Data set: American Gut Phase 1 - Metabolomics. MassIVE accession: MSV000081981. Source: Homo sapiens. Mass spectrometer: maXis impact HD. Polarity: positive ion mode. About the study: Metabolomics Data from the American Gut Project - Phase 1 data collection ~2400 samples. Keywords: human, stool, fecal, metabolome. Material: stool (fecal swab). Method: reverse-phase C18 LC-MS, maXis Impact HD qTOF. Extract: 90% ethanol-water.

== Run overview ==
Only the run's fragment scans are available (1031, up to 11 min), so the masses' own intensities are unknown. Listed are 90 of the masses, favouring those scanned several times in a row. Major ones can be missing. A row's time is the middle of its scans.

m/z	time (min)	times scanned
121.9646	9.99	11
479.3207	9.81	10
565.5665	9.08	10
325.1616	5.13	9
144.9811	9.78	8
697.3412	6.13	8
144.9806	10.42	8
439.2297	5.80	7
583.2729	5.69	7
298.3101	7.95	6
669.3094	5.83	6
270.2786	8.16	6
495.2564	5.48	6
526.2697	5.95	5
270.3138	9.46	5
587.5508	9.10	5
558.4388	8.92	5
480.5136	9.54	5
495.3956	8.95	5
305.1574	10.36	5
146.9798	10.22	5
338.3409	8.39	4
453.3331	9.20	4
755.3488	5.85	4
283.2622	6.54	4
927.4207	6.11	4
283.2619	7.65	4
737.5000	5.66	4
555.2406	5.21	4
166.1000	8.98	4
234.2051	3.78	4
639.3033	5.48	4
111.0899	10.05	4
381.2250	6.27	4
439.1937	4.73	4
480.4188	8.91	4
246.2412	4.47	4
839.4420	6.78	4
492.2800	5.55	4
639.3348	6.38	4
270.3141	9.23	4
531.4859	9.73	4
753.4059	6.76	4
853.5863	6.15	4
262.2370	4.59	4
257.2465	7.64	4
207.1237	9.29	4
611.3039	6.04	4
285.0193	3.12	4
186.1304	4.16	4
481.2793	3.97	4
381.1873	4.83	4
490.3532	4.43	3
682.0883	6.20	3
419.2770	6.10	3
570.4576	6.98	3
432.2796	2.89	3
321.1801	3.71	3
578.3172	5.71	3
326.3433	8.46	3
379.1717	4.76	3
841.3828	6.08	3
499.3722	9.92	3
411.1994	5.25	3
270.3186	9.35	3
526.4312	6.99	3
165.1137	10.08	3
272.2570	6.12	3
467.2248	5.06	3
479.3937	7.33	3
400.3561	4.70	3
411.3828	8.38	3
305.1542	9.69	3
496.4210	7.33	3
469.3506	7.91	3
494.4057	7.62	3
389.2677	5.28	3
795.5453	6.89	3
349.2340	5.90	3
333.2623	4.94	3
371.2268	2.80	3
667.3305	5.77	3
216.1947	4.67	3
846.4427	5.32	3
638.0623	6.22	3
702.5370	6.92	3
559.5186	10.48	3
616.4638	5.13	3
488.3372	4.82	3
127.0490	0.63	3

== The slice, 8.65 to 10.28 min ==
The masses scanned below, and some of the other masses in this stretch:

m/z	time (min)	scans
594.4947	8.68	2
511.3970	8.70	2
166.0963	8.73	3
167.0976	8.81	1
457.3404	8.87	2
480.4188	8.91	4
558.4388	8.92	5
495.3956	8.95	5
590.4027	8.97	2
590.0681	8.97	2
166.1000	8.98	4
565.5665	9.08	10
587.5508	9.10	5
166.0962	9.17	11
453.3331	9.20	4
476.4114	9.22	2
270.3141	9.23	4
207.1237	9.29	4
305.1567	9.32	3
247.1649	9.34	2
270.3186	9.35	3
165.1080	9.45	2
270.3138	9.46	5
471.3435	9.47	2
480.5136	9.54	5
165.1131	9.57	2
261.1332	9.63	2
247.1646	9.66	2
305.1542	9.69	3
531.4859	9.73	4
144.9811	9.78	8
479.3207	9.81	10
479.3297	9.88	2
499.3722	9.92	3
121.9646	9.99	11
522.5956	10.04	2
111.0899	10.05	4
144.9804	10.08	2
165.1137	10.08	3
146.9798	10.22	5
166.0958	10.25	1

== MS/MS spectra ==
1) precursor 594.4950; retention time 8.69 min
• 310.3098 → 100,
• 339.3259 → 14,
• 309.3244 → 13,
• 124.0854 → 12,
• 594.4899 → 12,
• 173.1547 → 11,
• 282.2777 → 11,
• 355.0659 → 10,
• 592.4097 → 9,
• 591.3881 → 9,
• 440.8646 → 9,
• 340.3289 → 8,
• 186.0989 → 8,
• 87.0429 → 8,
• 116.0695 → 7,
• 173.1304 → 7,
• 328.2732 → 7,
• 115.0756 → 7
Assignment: Tentative composition C32H68NO8+. This scan alone may not settle the call.
Peaks:
  87.0429 C4H7O2+
  115.0756 C6H11O2+
  282.2777 C18H36NO+
  310.3098 C20H40NO+
  594.4899 precursor

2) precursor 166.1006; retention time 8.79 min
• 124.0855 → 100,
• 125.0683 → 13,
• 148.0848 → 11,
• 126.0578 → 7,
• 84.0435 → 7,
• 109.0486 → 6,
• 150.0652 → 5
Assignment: No annotation.

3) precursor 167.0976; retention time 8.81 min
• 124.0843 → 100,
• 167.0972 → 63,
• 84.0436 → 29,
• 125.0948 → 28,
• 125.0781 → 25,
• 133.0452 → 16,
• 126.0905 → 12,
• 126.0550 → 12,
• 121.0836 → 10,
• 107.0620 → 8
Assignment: Unassigned.

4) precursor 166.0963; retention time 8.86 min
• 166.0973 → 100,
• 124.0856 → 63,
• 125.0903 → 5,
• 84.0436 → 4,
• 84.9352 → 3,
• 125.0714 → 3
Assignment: Tentative composition C8H12N3O+. This scan alone may not settle the call.

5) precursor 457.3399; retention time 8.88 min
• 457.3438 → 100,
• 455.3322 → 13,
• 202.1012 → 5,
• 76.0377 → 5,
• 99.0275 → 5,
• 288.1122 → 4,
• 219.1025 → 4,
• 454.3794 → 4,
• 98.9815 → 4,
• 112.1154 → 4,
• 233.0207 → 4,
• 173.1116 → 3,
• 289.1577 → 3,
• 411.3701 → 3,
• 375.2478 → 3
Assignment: Tentative composition C28H45N2O3+. This scan alone may not settle the call.

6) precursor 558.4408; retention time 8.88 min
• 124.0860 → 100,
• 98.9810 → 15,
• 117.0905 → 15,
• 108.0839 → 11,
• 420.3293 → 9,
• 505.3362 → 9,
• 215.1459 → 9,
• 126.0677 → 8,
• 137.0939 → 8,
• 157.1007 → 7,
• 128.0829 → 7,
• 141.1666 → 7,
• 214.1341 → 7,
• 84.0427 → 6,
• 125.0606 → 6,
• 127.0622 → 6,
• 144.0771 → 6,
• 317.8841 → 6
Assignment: Low-mass fragments fit 157.1007 C12H13+, 124.0860 C6H10N3+.

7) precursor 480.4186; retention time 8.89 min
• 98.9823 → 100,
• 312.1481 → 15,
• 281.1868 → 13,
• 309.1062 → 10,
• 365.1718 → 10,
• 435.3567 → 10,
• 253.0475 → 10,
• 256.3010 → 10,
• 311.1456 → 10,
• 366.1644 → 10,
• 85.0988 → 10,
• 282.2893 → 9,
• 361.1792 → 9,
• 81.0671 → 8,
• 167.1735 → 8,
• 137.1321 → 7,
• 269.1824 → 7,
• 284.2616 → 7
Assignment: Tentative composition C26H59NO4P+. This scan alone may not settle the call. Some main peaks are unassigned, so the spectrum may be mixed.

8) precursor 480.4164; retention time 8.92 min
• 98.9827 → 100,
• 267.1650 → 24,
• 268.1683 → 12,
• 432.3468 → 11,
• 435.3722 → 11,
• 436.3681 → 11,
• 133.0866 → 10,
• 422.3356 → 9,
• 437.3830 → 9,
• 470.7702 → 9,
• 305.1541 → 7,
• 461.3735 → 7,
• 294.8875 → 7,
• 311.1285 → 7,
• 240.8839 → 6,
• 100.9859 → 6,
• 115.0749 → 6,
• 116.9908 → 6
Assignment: Tentative composition C26H59NO4P+. This scan alone may not settle the call.

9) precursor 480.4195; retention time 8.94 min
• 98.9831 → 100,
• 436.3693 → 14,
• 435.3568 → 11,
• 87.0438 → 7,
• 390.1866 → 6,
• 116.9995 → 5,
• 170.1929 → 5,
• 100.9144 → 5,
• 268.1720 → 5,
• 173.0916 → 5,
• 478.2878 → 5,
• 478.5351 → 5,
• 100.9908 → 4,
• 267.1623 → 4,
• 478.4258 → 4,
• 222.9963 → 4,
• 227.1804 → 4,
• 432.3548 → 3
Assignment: C26H59NO4P+; most likely C26H55O4P as [M+NH4]+. No structure assigned. This scan alone may not settle the call.
Structure candidates for C26H55O4P [M+NH4]+, most likely first:
  didodecyl ethyl phosphate, CCCCCCCCCCCCOP(=O)(OCC)OCCCCCCCCCCCC (0.26)
  something else (0.74)
Peaks:
  98.9831 H4O4P+
  435.3568 C24H52O4P+ (C2H7N lost)

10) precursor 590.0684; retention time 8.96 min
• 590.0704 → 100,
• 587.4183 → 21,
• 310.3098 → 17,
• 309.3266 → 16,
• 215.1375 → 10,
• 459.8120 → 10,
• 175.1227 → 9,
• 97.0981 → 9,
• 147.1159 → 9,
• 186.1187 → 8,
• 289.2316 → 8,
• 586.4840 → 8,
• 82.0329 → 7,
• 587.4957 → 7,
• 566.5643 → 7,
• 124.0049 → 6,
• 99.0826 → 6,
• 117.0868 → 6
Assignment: Reads as inorganic or metal-containing ion. This scan alone may not settle the call.

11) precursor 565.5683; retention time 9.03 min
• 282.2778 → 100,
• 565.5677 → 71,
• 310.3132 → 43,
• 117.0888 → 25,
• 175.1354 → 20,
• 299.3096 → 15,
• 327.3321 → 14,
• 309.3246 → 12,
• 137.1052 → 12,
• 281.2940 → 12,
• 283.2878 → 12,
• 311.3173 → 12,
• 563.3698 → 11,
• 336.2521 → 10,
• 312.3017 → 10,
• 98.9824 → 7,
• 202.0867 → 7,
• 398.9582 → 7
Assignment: Tentative composition C36H73N2O2+. This scan alone may not settle the call.
Structure candidates for C36H72N2O2 [M+H]+, most likely first:
  N-[2-(hexadecanoylamino)ethyl]octadecanamide, CCCCCCCCCCCCCCCCCC(=O)NCCNC(=O)CCCCCCCCCCCCCCC (0.24)
  N-[4-(hexadecanoylamino)butyl]hexadecanamide, CCCCCCCCCCCCCCCC(=O)NCCCCNC(=O)CCCCCCCCCCCCCCC (0.07)
  2-[1-(octadecanoylamino)ethyl]hexadecanamide, CCCCCCCCCCCCCCCCCC(=O)NC(C)C(CCCCCCCCCCCCCC)C(N)=O (0.03)
  something else (0.66)
Peaks:
  175.1354 C12H17N+•
  281.2940 C18H37N2+
  282.2778 C18H36NO+
  309.3246 C20H41N2+
  565.5677 precursor

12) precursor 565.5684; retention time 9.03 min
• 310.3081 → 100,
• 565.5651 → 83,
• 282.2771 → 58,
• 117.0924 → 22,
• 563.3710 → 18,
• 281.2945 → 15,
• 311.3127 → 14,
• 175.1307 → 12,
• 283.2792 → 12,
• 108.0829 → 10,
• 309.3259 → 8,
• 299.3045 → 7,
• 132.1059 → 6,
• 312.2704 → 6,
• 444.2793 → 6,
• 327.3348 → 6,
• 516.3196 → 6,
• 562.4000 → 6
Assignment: Tentative composition C36H73N2O2+.
Structure candidates for C36H72N2O2 [M+H]+, most likely first:
  N-[2-(hexadecanoylamino)ethyl]octadecanamide, CCCCCCCCCCCCCCCCCC(=O)NCCNC(=O)CCCCCCCCCCCCCCC (0.20)
  N-[4-(hexadecanoylamino)butyl]hexadecanamide, CCCCCCCCCCCCCCCC(=O)NCCCCNC(=O)CCCCCCCCCCCCCCC (0.05)
  something else (0.75)
Peaks:
  281.2945 C18H37N2+
  282.2771 C18H36NO+
  299.3045 C18H39N2O+
  309.3259 C20H41N2+
  310.3081 C20H40NO+
  327.3348 C20H43N2O+
  565.5651 precursor

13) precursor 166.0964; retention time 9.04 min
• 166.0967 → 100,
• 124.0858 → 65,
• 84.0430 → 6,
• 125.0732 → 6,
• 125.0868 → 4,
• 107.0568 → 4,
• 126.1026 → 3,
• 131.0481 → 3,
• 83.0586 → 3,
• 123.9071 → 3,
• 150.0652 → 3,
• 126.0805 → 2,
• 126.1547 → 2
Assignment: C8H12N3O+; most likely C8H11N3O as [M+H]+. No structure assigned. This scan alone may not settle the call.
Peaks:
  124.0858 C6H10N3+ (C2H2O lost)
  150.0652 C7H8N3O+ (CH4 lost)
  166.0967 precursor

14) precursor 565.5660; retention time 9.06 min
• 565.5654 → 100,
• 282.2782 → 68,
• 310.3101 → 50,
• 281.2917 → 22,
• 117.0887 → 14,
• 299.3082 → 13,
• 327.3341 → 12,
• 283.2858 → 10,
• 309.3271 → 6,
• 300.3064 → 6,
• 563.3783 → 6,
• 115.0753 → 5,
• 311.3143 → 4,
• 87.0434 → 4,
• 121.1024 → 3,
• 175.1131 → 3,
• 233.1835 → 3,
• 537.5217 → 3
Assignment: [M+H]+ of C36H72N2O2; a weak lead is N-[2-(hexadecanoylamino)ethyl]octadecanamide, CCCCCCCCCCCCCCCCCC(=O)NCCNC(=O)CCCCCCCCCCCCCCC or something close to it. This scan alone may not settle the call.
Peaks:
  87.0434 C4H7O2+
  115.0753 C6H11O2+
  282.2782 C18H36NO+
  309.3271 C20H41N2+
  310.3101 C20H40NO+
  565.5654 precursor

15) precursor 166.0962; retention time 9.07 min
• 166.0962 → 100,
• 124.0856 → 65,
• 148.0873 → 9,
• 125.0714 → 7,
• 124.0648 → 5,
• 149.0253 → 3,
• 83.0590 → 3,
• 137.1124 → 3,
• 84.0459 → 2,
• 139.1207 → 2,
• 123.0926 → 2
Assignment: Mass differences fit C2H2O to 124.0856. Low-mass fragments fit 125.0714 C6H9N2O+.

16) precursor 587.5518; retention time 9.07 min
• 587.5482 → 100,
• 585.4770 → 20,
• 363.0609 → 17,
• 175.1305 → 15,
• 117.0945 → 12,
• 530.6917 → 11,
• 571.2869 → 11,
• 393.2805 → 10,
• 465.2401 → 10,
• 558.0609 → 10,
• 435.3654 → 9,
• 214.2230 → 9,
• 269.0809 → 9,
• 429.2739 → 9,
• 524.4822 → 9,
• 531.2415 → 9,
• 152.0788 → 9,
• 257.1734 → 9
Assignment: Elutes with scan 14, and the two masses fit one molecule, C36H72N2O2, as [M+H]+ there and [M+Na]+ here. That would make the ion C36H72N2NaO2+.

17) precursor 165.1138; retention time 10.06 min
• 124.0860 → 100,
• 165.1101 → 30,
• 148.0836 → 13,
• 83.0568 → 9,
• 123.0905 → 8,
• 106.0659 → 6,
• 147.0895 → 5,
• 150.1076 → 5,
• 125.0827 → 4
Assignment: The ion is C8H13N4+.
Peaks:
  106.0659 C7H8N+ (CH5N3 lost)
  123.0905 C7H11N2+ (CH2N2 lost)
  124.0860 C6H10N3+ (C2H3N lost)

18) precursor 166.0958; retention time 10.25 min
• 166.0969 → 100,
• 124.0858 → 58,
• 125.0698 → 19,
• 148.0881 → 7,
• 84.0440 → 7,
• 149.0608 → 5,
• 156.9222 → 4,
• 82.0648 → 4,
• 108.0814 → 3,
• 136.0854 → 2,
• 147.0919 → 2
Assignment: The ion is C8H12N3O+.
Peaks:
  82.0648 C5H8N+ (C3H4N2O lost)
  84.0440 C4H6NO+ (C4H6N2 lost)
  108.0814 C7H10N+ (CH2N2O lost)
  124.0858 C6H10N3+ (C2H2O lost)
  125.0698 C6H9N2O+ (C2H3N lost)
  166.0969 precursor

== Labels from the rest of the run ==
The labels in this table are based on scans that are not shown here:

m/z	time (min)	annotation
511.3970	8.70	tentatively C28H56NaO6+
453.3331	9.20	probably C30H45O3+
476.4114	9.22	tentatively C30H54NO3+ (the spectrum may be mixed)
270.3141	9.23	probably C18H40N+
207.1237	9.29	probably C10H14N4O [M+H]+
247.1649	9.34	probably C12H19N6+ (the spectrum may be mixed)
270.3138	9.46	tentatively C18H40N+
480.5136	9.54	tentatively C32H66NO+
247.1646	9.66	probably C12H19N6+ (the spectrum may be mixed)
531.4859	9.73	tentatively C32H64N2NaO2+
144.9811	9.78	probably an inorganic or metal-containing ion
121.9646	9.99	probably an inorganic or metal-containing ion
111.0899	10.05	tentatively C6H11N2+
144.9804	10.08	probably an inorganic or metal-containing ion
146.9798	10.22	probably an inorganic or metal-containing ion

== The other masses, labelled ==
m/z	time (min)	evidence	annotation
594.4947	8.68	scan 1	tentatively C32H68NO8+
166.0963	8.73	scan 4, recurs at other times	tentatively C8H12N3O+ (perhaps background, or a peak's tail)
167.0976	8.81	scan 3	unlabelled
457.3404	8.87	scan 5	tentatively C28H45N2O3+
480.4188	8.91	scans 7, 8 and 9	probably C26H55O4P [M+NH4]+
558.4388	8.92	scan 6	unlabelled
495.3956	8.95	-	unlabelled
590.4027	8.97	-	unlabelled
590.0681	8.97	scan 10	probably an inorganic or metal-containing ion
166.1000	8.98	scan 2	unlabelled
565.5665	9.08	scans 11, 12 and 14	tentatively N-[2-(hexadecanoylamino)ethyl]octadecanamide or an isomer, C36H72N2O2 [M+H]+, usually a lab contaminant
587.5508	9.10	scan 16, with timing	probably [M+Na]+ of the molecule that gives 565.5665 (tentatively N-[2-(hexadecanoylamino)ethyl]octadecanamide or an isomer), usually a lab contaminant
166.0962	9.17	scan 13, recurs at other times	probably C8H11N3O [M+H]+ (perhaps background, or a peak's tail)
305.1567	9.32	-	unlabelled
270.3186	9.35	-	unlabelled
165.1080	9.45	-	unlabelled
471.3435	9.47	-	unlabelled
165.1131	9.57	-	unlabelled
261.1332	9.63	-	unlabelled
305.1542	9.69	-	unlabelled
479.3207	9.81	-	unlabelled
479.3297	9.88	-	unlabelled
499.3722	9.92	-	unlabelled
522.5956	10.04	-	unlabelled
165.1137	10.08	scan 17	C8H13N4+
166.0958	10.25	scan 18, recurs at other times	C8H12N3O+ (perhaps background, or a peak's tail)

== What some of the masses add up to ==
- At 9.08 min, 2 masses probably come from one molecule, tentatively N-[2-(hexadecanoylamino)ethyl]octadecanamide or an isomer (C36H72N2O2), usually a lab contaminant: 565.5665 [M+H]+ and 587.5508 [M+Na]+.